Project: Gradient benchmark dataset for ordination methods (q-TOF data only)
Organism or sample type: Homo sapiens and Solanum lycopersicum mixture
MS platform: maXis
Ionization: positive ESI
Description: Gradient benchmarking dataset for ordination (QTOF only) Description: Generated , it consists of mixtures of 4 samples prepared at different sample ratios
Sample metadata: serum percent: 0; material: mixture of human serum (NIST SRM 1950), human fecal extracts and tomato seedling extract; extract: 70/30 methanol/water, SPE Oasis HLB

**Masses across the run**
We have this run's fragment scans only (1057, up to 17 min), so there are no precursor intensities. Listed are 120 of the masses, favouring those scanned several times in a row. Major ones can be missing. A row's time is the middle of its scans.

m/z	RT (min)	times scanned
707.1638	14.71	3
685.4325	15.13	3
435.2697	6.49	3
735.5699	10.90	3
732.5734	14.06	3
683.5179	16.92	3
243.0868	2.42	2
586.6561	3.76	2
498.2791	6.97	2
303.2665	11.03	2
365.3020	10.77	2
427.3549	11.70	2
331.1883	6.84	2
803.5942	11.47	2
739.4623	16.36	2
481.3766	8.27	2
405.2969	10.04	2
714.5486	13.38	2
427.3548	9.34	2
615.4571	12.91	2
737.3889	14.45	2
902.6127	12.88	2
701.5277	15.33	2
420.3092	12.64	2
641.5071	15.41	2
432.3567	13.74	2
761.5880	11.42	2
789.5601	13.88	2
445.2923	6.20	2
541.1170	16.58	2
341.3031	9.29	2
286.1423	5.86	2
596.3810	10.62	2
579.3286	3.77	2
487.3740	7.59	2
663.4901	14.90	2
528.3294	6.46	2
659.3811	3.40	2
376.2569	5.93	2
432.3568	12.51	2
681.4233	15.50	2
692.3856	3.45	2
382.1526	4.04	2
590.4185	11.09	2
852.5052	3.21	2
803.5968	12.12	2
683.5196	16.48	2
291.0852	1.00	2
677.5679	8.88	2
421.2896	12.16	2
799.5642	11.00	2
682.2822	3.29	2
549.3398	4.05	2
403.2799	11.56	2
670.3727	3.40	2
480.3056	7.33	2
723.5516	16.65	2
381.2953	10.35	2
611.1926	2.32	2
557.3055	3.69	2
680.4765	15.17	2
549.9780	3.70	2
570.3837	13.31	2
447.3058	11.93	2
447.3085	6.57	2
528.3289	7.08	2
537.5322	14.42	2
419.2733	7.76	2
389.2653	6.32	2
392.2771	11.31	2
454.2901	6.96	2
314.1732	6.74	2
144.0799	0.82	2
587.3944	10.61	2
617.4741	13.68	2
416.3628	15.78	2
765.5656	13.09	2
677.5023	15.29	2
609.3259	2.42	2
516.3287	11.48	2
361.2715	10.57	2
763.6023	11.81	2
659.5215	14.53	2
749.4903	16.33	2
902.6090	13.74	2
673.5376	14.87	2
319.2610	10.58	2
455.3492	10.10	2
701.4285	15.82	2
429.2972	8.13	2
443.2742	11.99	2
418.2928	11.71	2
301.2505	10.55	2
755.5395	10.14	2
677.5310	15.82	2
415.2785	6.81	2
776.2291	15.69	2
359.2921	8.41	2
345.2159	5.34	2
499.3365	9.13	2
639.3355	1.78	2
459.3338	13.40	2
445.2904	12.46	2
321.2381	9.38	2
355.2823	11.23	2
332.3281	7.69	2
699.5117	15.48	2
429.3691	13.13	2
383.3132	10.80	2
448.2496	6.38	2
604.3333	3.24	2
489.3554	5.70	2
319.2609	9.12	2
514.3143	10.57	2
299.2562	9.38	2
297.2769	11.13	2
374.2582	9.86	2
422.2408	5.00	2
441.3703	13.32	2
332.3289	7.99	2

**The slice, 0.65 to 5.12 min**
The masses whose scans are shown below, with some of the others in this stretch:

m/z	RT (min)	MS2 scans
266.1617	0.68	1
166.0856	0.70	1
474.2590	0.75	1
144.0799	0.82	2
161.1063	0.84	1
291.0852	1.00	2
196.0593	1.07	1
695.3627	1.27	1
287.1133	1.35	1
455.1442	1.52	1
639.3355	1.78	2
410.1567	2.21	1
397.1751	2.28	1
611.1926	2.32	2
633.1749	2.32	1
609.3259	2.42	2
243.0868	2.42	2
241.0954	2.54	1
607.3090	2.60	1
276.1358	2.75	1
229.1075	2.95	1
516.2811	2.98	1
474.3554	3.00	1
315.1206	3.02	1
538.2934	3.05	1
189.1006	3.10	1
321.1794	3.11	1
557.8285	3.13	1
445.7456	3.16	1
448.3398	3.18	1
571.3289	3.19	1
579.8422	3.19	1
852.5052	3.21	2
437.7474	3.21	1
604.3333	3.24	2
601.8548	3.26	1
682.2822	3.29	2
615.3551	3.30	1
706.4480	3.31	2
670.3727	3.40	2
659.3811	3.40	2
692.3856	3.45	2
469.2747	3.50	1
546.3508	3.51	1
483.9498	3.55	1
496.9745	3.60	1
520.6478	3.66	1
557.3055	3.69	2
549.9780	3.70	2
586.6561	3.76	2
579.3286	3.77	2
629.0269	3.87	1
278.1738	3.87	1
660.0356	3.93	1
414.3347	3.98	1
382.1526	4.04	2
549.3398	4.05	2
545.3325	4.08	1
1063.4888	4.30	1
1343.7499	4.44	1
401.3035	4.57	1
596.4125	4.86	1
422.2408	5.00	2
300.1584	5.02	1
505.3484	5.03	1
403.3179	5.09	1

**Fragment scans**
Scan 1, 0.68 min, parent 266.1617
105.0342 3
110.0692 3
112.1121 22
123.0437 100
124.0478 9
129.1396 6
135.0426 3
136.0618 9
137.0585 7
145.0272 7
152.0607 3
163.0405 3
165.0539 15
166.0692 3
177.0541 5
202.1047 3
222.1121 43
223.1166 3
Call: Low-mass fragments fit 112.1121 C7H14N+. Formula: undetermined. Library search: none.

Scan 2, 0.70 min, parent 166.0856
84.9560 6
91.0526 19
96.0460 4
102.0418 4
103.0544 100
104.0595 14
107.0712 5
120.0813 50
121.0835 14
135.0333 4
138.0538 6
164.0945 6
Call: Likely Phenylalanine, NC(Cc1ccccc1)C(=O)O (C9H11NO2, [M+H]+). This scan alone may not settle the call.
Annotated peaks: 103.0544 C8H7+; 120.0813 C8H10N+ phenylalanine immonium; 138.0538 C7H8NO2+
Ranked candidates for C9H11NO2 [M+H]+: 0.82 Phenylalanine, NC(Cc1ccccc1)C(=O)O; 0.18 none of these

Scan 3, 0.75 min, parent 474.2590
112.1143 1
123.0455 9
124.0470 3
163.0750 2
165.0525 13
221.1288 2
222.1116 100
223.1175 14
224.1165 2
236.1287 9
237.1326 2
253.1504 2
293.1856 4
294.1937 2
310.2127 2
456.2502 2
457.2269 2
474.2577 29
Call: Likely Di-dihydrocaffeoyl spermidine, O=C(CCc1ccc(O)c(O)c1)NCCCCNCCCNC(=O)CCc1ccc(O)c(O)c1 (C25H35N3O6, [M+H]+). Likely class: Phenols.
Annotated peaks: 165.0525 C7H7N3O2+•; 222.1116 C12H16NO3+ (*CCCNC(=O)CCc1ccc(O)c(O)c1); 236.1287 C13H18NO3+ (*CCCCNC(=O)CCc1ccc(O)c(O)c1); 293.1856 C16H25N2O3+; 474.2577 C25H36N3O6+ precursor
Ranked candidates for C25H35N3O6 [M+H]+: 0.79 Di-dihydrocaffeoyl spermidine, O=C(CCc1ccc(O)c(O)c1)NCCCCNCCCNC(=O)CCc1ccc(O)c(O)c1; 0.06 NCCCCN(CCCNC(=O)CCc1ccc(O)c(O)c1)C(=O)CCc1ccc(O)c(O)c1; 0.03 NCCCNCCCCN(C(=O)CCc1ccc(O)c(O)c1)C(=O)CCc1ccc(O)c(O)c1; 0.03 NCCCN(CCCCNC(=O)CCc1ccc(O)c(O)c1)C(=O)CCc1ccc(O)c(O)c1; 0.09 none of these

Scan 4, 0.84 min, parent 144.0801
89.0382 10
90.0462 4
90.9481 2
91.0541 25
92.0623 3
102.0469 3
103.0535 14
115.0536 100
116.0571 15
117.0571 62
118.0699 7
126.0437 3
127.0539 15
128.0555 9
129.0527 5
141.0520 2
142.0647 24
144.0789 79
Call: Losses from the precursor: NH3 to 127.0539. Tentative formulas, best first: C10H10N+ 0.97. Under C10H10N+: peaks explained: 127.0539 C10H7+, 115.0536 C9H7+, 103.0535 C8H7+, 91.0541 C7H7+, 89.0382 C7H5+. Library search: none.

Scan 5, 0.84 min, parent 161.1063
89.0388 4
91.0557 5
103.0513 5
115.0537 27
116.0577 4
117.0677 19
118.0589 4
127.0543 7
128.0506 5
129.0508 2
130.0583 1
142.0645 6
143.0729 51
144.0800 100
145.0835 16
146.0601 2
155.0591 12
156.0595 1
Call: Likely Tryptamine, NCCc1c[nH]c2ccccc12 (C10H12N2, [M+H]+). Likely class: Indoles and derivatives.
Annotated peaks: 115.0537 C9H7+; 143.0729 C10H9N+•; 144.0800 C10H10N+
Ranked candidates for C10H12N2 [M+H]+: 0.83 Tryptamine, NCCc1c[nH]c2ccccc12; 0.17 none of these

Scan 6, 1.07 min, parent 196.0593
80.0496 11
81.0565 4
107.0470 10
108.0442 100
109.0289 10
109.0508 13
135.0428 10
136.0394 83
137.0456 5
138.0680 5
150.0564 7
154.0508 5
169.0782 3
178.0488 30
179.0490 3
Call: C9H9NO4, [M+H]+: N-Acetyl Mesalazine or an isomer (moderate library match). CC(=O)Nc1ccc(O)c(C(=O)O)c1.
Annotated peaks: 80.0496 C5H6N+; 108.0442 C6H6NO+; 136.0394 C7H6NO2+; 178.0488 C9H8NO3+

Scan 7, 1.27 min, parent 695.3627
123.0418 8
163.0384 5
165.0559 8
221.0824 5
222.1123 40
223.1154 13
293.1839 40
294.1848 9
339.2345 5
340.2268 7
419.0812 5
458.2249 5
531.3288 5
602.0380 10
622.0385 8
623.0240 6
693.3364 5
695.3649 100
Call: Ion C37H51N4O9+, likely [M+H]+ of C37H50N4O9; structure open. Likely class: Phenols. This scan alone may not settle the call.
Annotated peaks: 123.0418 C5H5N3O+•; 163.0384 C9H7O3+; 221.0824 C13H9N4+; 222.1123 C12H16NO3+; 340.2268 C22H30NO2+; 419.0812 C17H15N4O9+; 458.2249 C21H34N2O9+•; 695.3649 C37H51N4O9+ precursor
Ranked candidates for C37H50N4O9 [M+H]+: 0.16 NCCCN(CCCCN(CCCNC(=O)CCc1ccc(O)c(O)c1)C(=O)CCc1ccc(O)c(O)c1)C(=O)CCc1ccc(O)c(O)c1; 0.15 O=C(CCc1ccc(O)c(O)c1)NCCCNCCCCN(CCCNC(=O)CCc1ccc(O)c(O)c1)C(=O)CCc1ccc(O)c(O)c1 (in silico); 0.69 none of these

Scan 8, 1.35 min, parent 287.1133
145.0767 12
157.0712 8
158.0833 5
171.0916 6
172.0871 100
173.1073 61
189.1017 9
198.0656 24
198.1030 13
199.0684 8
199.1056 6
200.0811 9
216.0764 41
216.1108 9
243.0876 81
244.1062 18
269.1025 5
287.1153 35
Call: [M+H]+ of C14H14N4O3; a weak lead is 10-(2-hydroxyethyl)-7,8-dimethylbenzo[g]pteridine-2,4-dione, Cc1cc2nc3c(=O)[nH]c(=O)nc-3n(CCO)c2cc1C or something close to it.
Annotated peaks: 145.0767 C9H9N2+; 157.0712 C5H9N4O2+; 171.0916 C11H11N2+; 172.0871 C10H10N3+; 173.1073 C11H13N2+; 189.1017 C11H13N2O+; 198.0656 C11H8N3O+; 198.1030 C12H12N3+; 200.0811 C11H10N3O+; 216.0764 C11H10N3O2+; 243.0876 C12H11N4O2+; 269.1025 C14H13N4O2+; 287.1153 C14H15N4O3+ precursor
Ranked candidates for C14H14N4O3 [M+H]+: 0.45 10-(2-hydroxyethyl)-7,8-dimethylbenzo[g]pteridine-2,4-dione, Cc1cc2nc3c(=O)[nH]c(=O)nc-3n(CCO)c2cc1C; 0.55 none of these

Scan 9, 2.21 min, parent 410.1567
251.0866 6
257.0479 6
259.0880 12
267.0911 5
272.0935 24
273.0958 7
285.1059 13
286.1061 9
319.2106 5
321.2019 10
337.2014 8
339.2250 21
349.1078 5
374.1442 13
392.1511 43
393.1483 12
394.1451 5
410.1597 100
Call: Composition C23H24NO6+; not identified further. This scan alone may not settle the call.

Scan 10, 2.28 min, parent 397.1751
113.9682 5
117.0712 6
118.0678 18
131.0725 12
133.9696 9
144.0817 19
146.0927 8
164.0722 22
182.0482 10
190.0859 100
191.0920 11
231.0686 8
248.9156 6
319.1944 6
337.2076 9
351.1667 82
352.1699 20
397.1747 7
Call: Composition C22H25N2O5+; not identified further. This scan alone may not settle the call.

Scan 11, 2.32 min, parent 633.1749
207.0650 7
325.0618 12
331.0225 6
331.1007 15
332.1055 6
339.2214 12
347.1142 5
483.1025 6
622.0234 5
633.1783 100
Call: [M+Na]+ of C28H34O15; a weak lead is Hesperidin, COc1ccc(C2CC(=O)c3c(O)cc(OC4OC(COC5OC(C)C(O)C(O)C5O)C(O)C(O)C4O)cc3O2)cc1O or something close to it.
Annotated peaks: 207.0650 C11H11O4+; 633.1783 C28H34NaO15+ precursor
Ranked candidates for C28H34O15 [M+Na]+: 0.46 Hesperidin, COc1ccc(C2CC(=O)c3c(O)cc(OC4OC(COC5OC(C)C(O)C(O)C5O)C(O)C(O)C4O)cc3O2)cc1O; 0.07 Neohesperidin, COc1ccc(C2CC(=O)c3c(O)cc(OC4OC(CO)C(O)C(O)C4OC4OC(C)C(O)C(O)C4O)cc3O2)cc1O; 0.47 none of these

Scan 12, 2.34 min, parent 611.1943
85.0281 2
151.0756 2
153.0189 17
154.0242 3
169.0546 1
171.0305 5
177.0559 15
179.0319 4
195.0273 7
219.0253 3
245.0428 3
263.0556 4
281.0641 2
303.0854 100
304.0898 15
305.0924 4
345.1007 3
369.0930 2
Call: Elutes with scan 11, and the two masses fit one molecule, C28H34O15, as [M+Na]+ there and [M+H]+ here. [M+H]+ of C28H34O15; a weak lead is Hesperidin, COc1ccc(C2CC(=O)c3c(O)cc(OC4OC(COC5OC(C)C(O)C(O)C5O)C(O)C(O)C4O)cc3O2)cc1O or something close to it. This ion alone may not settle the call.
Annotated peaks: 153.0189 C7H5O4+; 263.0556 C13H11O6+; 303.0854 C16H15O6+

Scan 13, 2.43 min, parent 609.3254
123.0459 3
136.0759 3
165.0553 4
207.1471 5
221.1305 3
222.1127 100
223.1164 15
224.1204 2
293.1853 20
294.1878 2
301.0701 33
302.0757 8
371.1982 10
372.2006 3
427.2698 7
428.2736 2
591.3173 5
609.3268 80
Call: Best ion formula, uncertain: C33H45N4O7+.
Annotated peaks: 222.1127 C12H16NO3+; 293.1853 C16H25N2O3+; 591.3173 C33H43N4O6+; 609.3268 C33H45N4O7+ precursor

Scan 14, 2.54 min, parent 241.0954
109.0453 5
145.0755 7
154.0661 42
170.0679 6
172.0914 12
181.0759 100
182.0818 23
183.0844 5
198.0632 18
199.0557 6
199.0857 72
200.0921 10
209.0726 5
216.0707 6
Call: Losses from the precursor: C2H2O to 199.0857, C2H4O2 to 181.0759. Low-mass fragments fit 145.0755 C9H9N2+. Formula: undetermined. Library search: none.

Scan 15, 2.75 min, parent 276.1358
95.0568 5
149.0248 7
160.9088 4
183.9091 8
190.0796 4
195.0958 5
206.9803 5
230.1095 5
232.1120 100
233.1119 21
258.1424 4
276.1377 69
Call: Composition C19H18NO+; not identified further. This scan alone may not settle the call.
Annotated peaks: 232.1120 C17H14N+; 276.1377 C19H18NO+ precursor

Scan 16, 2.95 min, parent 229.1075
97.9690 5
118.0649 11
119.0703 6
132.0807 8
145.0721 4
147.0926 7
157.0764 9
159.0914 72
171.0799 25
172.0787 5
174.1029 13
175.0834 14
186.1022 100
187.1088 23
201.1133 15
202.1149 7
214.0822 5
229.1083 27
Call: Ion C12H13N4O+, likely [M+H]+ of C12H12N4O; structure open.
Annotated peaks: 118.0649 C8H8N+; 132.0807 C9H10N+; 157.0764 C10H9N2+; 159.0914 C10H11N2+; 174.1029 C10H12N3+; 186.1022 C11H12N3+; 201.1133 C11H13N4+; 229.1083 C12H13N4O+ precursor

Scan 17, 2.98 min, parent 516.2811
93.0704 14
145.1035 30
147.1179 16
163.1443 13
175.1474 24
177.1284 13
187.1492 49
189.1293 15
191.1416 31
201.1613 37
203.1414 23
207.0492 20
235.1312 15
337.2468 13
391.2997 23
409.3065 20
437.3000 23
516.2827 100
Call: Low-mass fragments fit 93.0704 C7H9+. Formula: undetermined. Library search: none.

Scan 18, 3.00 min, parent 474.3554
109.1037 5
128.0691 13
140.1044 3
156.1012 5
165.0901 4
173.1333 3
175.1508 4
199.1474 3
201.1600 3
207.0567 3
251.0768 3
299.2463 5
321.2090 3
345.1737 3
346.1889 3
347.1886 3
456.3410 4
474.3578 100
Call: Best ion formula, uncertain: C29H48NO4+.

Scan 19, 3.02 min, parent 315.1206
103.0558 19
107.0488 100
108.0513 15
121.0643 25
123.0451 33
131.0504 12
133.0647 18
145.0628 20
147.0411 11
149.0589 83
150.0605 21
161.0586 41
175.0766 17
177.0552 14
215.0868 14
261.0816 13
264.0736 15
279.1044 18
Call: Ion C18H19O5+, likely [M+H]+ of C18H18O5; structure open. This scan alone may not settle the call.
Annotated peaks: 107.0488 C7H7O+; 121.0643 C8H9O+; 133.0647 C9H9O+; 149.0589 C9H9O2+; 161.0586 C10H9O2+; 177.0552 C10H9O3+
Ranked candidates for C18H18O5 [M+H]+: 0.18 2'-Hydroxyenterolactone, O=C1OCC(Cc2cccc(O)c2O)C1Cc1cccc(O)c1; 0.12 4'-Hydroxyenterolactone, O=C1OCC(Cc2ccc(O)c(O)c2)C1Cc1cccc(O)c1; 0.03 6'-Hydroxyenterolactone, O=C1OCC(Cc2cc(O)ccc2O)C1Cc1cccc(O)c1; 0.67 none of these

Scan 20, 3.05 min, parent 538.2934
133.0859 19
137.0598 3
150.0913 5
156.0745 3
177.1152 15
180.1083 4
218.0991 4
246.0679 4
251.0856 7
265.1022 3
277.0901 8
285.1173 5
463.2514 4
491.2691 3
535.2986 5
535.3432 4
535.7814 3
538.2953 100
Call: Low-mass fragments fit 150.0913 C9H12NO+, 137.0598 C8H9O2+, 133.0859 C6H13O3+. Possible markers: 133.0859 (polyethylene glycol unit). Formula: undetermined. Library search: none.

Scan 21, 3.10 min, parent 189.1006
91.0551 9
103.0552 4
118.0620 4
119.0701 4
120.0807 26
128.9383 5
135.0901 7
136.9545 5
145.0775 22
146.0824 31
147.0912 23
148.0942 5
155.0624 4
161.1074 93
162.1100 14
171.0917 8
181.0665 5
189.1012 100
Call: Ion C11H13N2O+, likely [M+H]+ of C11H12N2O; structure open. This scan alone may not settle the call.
Annotated peaks: 120.0807 C8H10N+; 147.0912 C9H11N2+; 161.1074 C10H13N2+; 171.0917 C11H11N2+; 189.1012 C11H13N2O+ precursor
Ranked candidates for C11H12N2O [M+H]+: 0.17 Antipyrine, Cc1cc(=O)n(-c2ccccc2)n1C; 0.83 none of these

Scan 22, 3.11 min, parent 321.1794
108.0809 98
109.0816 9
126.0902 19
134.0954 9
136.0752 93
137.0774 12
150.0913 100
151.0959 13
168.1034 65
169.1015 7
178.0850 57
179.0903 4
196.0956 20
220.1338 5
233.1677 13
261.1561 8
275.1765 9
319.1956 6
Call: Ion C17H25N2O4+, likely [M+H]+ of C17H24N2O4; structure open.
Annotated peaks: 108.0809 C7H10N+; 126.0902 C7H12NO+; 134.0954 C9H12N+; 136.0752 C8H10NO+; 150.0913 C9H12NO+; 169.1015 C13H13+; 178.0850 C10H12NO2+; 196.0956 C10H14NO3+; 220.1338 C13H18NO2+

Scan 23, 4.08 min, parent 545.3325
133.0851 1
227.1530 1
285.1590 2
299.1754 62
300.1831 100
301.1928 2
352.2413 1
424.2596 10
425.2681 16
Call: Tentative formulas, best first: C27H50N2O7P+ 0.12. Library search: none.

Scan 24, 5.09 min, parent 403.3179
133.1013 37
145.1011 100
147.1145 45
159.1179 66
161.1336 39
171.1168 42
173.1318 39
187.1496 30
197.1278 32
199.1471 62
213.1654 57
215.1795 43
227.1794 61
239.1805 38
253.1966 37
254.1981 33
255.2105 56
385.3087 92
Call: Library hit: CC(CCC(O)CCO)C1CCC2C3C(O)CC4CC(O)CCC4(C)C3CC(O)C12C; C26H46O5; [M+H-2H2O]+. Compound class: Lipids and lipid-like molecules > Steroids and steroid derivatives.
Annotated peaks: 133.1013 C10H13+; 145.1011 C11H13+; 171.1168 C13H15+; 173.1318 C13H17+; 199.1471 C15H19+; 215.1795 C16H23+; 227.1794 C17H23+; 255.2105 C19H27+; 385.3087 C26H41O2+

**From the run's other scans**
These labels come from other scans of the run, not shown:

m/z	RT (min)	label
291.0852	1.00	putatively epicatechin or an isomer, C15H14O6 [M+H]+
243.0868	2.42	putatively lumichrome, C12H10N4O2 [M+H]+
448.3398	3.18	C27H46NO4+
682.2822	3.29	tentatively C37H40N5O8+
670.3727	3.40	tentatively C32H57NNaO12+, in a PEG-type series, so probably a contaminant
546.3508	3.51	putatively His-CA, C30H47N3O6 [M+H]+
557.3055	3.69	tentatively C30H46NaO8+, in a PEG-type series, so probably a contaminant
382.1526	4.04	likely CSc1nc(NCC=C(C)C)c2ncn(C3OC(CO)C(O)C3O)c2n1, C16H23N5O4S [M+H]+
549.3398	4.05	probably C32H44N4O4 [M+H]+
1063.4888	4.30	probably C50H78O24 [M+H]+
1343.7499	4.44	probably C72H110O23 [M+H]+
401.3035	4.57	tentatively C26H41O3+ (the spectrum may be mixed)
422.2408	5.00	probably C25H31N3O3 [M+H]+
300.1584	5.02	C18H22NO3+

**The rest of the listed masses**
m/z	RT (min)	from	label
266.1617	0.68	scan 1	no label
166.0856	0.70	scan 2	likely Phenylalanine, C9H11NO2 [M+H]+
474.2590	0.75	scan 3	likely Di-dihydrocaffeoyl spermidine, C25H35N3O6 [M+H]+
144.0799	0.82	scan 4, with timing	probably [M+H-NH3]+ of the molecule that gives 161.1063 (likely Tryptamine)
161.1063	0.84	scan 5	likely Tryptamine, C10H12N2 [M+H]+
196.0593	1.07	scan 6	tentatively N-Acetyl Mesalazine or an isomer, C9H9NO4 [M+H]+
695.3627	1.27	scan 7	probably C37H50N4O9 [M+H]+
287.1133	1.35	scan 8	tentatively 10-(2-hydroxyethyl)-7,8-dimethylbenzo[g]pteridine-2,4-dione or an isomer, C14H14N4O3 [M+H]+
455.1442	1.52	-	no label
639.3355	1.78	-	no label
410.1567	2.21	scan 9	probably C23H24NO6+
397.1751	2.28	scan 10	probably C22H25N2O5+
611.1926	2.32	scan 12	tentatively Hesperidin or an isomer, C28H34O15 [M+H]+
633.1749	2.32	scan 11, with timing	probably [M+Na]+ of the molecule that gives 611.1926 (tentatively Hesperidin or an isomer)
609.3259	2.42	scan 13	tentatively C33H45N4O7+
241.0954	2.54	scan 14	no label
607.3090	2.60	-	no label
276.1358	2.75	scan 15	probably C19H18NO+
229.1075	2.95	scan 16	probably C12H12N4O [M+H]+
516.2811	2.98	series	probably a PEG-type polymer or detergent, one of a series 44.026 Da apart in neutral mass
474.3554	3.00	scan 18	tentatively C29H48NO4+
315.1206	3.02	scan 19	probably C18H18O5 [M+H]+
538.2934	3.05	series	probably a PEG-type polymer or detergent, one of a series 44.026 Da apart in neutral mass
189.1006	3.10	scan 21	probably C11H12N2O [M+H]+
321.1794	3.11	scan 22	probably C17H24N2O4 [M+H]+
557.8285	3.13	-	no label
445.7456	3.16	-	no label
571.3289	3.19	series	probably a PEG-type polymer or detergent, one of a series 44.026 Da apart in neutral mass
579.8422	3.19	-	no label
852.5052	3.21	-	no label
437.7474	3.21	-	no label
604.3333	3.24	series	probably a PEG-type polymer or detergent, one of a series 44.026 Da apart in neutral mass
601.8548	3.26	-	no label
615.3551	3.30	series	probably a PEG-type polymer or detergent, one of a series 44.026 Da apart in neutral mass
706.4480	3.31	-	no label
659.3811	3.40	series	probably a PEG-type polymer or detergent, one of a series 44.026 Da apart in neutral mass
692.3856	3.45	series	probably a PEG-type polymer or detergent, one of a series 44.026 Da apart in neutral mass
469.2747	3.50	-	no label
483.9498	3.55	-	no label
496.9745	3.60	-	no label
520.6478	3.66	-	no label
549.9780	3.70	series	probably a PEG-type polymer or detergent, one of a series 44.026 Da apart in neutral mass
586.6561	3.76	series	probably a PEG-type polymer or detergent, one of a series 44.026 Da apart in neutral mass
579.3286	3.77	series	probably a PEG-type polymer or detergent, one of a series 44.026 Da apart in neutral mass
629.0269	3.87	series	probably a PEG-type polymer or detergent, one of a series 44.026 Da apart in neutral mass
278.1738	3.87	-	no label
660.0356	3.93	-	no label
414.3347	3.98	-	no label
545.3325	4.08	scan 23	no label
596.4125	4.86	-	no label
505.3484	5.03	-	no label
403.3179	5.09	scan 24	putatively CC(CCC(O)CCO)C1CCC2C3C(O)CC4CC(O)CCC4(C)C3CC(O)C12C, C26H46O5 [M+H-2H2O]+

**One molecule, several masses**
- At 0.84 min, 2 masses probably come from one molecule, likely Tryptamine (C10H12N2): 161.1063 [M+H]+ and 144.0799 [M+H-NH3]+.
- At 2.32 min, 2 masses probably come from one molecule, tentatively Hesperidin or an isomer (C28H34O15): 611.1926 [M+H]+ and 633.1749 [M+Na]+.